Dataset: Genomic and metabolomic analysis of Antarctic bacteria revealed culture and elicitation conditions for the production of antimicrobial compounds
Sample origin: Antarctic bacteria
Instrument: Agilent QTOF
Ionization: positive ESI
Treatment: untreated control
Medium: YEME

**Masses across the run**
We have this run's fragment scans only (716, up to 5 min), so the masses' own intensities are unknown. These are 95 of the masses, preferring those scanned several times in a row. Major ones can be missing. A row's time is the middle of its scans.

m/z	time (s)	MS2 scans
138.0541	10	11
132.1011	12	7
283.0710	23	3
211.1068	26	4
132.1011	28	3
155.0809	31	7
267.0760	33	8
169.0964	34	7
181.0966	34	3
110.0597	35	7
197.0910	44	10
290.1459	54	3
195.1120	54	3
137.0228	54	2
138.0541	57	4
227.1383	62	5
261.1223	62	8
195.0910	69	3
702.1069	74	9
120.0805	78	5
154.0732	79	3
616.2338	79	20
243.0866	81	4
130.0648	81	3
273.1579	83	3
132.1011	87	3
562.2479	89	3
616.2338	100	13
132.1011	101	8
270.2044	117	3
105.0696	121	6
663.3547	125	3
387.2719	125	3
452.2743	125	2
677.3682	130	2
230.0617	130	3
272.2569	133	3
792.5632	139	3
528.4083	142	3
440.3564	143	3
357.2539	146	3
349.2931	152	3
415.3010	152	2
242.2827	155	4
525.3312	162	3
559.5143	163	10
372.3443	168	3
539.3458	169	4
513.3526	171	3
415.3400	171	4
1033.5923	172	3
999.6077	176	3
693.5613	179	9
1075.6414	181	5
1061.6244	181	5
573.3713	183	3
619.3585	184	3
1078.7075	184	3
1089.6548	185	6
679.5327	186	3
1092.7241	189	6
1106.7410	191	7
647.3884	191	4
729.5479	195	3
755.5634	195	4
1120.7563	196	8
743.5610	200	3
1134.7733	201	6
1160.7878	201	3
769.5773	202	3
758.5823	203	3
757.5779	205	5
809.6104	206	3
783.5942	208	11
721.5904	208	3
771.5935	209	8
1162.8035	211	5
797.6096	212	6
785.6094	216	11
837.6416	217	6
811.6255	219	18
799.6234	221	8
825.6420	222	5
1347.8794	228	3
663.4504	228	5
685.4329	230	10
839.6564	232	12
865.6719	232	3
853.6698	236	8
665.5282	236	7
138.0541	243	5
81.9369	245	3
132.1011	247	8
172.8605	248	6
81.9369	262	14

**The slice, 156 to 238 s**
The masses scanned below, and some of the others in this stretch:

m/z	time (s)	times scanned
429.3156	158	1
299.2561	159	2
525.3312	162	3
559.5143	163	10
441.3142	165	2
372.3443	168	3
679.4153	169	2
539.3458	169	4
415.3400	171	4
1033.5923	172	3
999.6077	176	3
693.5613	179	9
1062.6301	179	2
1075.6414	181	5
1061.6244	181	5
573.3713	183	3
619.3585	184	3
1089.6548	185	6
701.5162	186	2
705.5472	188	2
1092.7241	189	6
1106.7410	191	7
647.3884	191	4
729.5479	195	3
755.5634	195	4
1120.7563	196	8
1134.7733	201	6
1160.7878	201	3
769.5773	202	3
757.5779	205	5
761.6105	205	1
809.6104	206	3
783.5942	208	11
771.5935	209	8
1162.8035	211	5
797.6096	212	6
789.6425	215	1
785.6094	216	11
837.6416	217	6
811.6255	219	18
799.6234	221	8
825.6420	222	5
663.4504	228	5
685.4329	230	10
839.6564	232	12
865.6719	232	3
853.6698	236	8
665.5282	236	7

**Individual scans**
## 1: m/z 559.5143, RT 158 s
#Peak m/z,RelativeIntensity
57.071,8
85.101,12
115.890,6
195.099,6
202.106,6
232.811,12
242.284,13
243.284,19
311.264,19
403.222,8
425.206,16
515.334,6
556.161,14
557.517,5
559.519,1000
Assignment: Ion formula C34H68N2NaO2+; adduct and structure open. Another ion of the same compound would help confirm this.

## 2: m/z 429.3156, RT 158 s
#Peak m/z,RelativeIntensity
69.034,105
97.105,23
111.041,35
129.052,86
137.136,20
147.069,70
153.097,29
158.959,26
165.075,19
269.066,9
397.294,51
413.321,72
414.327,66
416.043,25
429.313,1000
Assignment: Tentative composition C22H46NaO6+. Another ion of the same compound would help confirm this.

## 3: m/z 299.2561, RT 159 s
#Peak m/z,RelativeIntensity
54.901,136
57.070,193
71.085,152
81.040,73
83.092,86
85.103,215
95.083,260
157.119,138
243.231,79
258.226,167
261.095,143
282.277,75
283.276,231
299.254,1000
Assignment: Ion formula C18H35O3+; adduct and structure open. This scan alone may not settle the call.

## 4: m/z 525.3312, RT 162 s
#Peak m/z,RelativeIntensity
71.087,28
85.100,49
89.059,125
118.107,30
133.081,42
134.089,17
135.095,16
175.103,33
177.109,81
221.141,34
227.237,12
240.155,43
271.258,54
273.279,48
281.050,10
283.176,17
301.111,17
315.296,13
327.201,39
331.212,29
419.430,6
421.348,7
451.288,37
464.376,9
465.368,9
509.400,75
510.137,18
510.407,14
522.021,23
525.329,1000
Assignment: By mass alone: 89.059 C4H9O2+, 85.100 C6H13+, 71.087 C5H11+. Commonly read as 89.059 (polyethylene glycol unit), though other structures fit.

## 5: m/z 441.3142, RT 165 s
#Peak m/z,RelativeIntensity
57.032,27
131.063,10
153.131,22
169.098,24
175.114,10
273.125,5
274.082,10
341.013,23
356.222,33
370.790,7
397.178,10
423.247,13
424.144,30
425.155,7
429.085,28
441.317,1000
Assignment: Reads as siloxane background ion. This scan alone may not settle the call. (p = 0.93)

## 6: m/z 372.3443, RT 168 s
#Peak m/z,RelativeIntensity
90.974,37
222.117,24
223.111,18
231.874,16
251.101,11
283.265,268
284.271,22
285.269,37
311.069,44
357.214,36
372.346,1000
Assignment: Ion formula C22H46NO3+; adduct and structure open. This scan alone may not settle the call.

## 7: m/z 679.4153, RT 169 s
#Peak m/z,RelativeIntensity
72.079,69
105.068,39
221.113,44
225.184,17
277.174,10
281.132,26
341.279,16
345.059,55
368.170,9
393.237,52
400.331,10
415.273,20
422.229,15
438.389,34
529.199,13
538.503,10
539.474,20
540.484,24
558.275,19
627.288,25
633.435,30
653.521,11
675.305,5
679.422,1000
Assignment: Tentative composition C39H60NaO8+. Another ion of the same compound would help confirm this.

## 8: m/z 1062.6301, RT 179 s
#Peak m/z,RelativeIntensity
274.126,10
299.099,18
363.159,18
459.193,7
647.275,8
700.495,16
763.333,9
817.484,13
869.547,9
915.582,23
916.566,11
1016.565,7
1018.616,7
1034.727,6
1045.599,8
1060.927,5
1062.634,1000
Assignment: Mass differences fit NH3 to 1045.599, C6H10O4 to 916.566.

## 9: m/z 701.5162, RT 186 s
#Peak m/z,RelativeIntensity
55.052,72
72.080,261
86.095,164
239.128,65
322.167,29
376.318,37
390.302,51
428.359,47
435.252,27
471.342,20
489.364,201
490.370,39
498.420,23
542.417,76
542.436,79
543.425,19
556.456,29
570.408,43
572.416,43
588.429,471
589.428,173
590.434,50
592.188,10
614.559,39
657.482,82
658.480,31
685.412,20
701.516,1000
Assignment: By mass alone: 86.095 C5H12N+, 72.080 C4H10N+. Commonly read as 86.095 (leucine or isoleucine immonium), though other structures fit.

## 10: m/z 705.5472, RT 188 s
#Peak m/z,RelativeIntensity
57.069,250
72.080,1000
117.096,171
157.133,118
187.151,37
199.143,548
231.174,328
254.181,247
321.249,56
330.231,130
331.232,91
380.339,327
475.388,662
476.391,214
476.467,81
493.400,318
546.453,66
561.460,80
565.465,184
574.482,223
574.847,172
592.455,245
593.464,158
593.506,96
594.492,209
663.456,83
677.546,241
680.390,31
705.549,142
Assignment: By mass alone: 72.080 C4H10N+, 57.069 C4H9+.

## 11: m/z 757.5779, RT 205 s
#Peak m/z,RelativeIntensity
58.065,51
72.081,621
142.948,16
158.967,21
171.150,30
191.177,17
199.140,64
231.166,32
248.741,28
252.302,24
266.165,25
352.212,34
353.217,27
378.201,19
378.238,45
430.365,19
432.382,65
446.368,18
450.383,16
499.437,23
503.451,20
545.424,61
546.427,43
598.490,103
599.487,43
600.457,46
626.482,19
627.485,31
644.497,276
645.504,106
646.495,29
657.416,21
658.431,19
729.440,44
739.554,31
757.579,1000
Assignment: By mass alone: 72.081 C4H10N+, 58.065 C3H8N+.

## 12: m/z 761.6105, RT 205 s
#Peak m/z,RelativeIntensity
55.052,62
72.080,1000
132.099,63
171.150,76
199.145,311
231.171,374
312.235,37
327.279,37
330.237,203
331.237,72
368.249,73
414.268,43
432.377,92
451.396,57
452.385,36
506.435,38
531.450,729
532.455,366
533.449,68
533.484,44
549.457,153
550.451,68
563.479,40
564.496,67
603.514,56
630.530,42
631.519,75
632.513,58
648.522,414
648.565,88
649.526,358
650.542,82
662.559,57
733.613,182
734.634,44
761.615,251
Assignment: Mass differences fit CO to 733.613. By mass alone: 72.080 C4H10N+.

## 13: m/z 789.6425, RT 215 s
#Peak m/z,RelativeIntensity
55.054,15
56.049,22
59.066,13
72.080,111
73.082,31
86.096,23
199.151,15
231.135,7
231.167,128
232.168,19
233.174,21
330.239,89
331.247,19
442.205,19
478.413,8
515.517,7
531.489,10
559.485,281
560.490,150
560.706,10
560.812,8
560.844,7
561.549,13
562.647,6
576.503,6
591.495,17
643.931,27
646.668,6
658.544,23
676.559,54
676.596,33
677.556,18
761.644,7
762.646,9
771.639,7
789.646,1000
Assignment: By mass alone: 86.096 C5H12N+, 72.080 C4H10N+, 56.049 C3H6N+, 55.054 C4H7+.

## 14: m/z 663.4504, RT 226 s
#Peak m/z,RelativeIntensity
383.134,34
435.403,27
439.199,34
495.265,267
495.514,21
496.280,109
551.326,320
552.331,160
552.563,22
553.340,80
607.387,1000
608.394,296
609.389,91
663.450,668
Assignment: [M+H]+, C42H63O4P, CC(C)(C)c1ccc(OP(=O)(Oc2ccc(C(C)(C)C)cc2C(C)(C)C)Oc2ccc(C(C)(C)C)cc2C(C)(C)C)c(C(C)(C)C)c1, Tris(2,4-di-tert-butylphenyl)phosphate [level 2]. Compound class: Organic acids and derivatives > Organic phosphoric acids and derivatives.
Fragment ions:
- 439.199 = C26H32O4P+
- 495.265 = C30H40O4P+
- 551.326 = C34H48O4P+
- 553.340 = C34H50O4P+
- 607.387 = C38H56O4P+ (C4H8 lost)
- 663.450 = precursor

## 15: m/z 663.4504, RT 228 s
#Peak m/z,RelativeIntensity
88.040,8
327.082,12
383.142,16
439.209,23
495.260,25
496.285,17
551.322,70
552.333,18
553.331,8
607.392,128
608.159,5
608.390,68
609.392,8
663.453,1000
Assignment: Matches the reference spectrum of Tris(2,4-di-tert-butylphenyl)phosphate. Formula C42H63O4P, ion [M+H]+, structure CC(C)(C)c1ccc(OP(=O)(Oc2ccc(C(C)(C)C)cc2C(C)(C)C)Oc2ccc(C(C)(C)C)cc2C(C)(C)C)c(C(C)(C)C)c1. Belongs to Organic phosphoric acids and derivatives.
Fragment ions:
- 383.142 = C22H24O4P+
- 607.392 = C38H56O4P+ (C4H8 lost)
- 663.453 = precursor

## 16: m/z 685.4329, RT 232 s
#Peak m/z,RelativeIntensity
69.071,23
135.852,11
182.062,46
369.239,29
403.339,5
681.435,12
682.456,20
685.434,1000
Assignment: Appears at about the same time as scan 14, and together they fit one molecule, C42H63O4P, as [M+H]+ there and [M+Na]+ here. That would make the ion C42H63NaO4P+.

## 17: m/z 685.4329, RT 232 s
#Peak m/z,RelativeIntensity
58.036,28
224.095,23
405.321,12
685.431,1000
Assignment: Comes out with scan 14, and together they fit one molecule, C42H63O4P, as [M+H]+ there and [M+Na]+ here. That would make the ion C42H63NaO4P+.

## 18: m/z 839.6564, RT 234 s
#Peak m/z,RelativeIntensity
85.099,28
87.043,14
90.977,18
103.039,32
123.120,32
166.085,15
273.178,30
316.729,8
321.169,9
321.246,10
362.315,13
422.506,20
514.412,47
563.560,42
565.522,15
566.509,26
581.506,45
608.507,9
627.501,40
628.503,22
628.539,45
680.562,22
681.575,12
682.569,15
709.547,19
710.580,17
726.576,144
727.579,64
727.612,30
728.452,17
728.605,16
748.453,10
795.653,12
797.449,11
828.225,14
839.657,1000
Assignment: By mass alone: 87.043 C4H7O2+, 85.099 C6H13+.

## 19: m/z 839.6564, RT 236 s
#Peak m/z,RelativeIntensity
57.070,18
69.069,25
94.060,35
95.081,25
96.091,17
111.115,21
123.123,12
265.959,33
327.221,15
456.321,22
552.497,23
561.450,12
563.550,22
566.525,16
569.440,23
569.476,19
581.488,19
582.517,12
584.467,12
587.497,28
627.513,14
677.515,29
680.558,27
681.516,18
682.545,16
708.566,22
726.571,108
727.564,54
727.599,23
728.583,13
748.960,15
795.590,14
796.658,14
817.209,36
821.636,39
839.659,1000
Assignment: By mass alone: 111.115 C8H15+, 69.069 C5H9+, 57.070 C4H9+.

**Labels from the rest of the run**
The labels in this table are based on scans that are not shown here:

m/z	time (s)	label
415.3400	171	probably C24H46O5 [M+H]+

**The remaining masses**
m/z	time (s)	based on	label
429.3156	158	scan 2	tentatively C22H46NaO6+
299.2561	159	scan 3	probably C18H35O3+
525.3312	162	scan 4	unassigned
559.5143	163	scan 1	probably C34H68N2NaO2+
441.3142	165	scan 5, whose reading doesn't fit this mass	unassigned
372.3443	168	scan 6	probably C22H46NO3+
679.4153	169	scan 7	tentatively C39H60NaO8+
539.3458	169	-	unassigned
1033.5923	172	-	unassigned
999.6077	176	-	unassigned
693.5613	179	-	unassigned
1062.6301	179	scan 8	unassigned
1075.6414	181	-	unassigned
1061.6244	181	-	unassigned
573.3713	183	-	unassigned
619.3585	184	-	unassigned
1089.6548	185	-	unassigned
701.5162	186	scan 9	unassigned
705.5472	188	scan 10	unassigned
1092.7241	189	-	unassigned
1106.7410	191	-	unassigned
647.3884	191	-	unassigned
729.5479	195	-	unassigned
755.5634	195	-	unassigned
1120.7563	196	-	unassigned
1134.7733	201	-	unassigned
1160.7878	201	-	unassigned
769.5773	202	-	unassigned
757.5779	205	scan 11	unassigned
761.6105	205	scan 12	unassigned
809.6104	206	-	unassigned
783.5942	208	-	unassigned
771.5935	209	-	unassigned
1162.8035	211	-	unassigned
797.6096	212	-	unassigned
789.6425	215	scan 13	unassigned
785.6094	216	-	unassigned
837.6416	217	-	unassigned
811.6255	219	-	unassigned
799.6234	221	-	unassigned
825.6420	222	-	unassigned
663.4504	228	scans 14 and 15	putatively Tris(2,4-di-tert-butylphenyl)phosphate, C42H63O4P [M+H]+, usually a lab contaminant
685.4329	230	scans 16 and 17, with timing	probably [M+Na]+ of the molecule that gives 663.4504 (putatively Tris(2,4-di-tert-butylphenyl)phosphate), usually a lab contaminant
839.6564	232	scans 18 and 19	unassigned
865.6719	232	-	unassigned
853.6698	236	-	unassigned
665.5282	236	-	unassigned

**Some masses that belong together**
- At 228 s, 2 masses probably come from one molecule, putatively Tris(2,4-di-tert-butylphenyl)phosphate (C42H63O4P), usually a lab contaminant: 663.4504 [M+H]+ and 685.4329 [M+Na]+.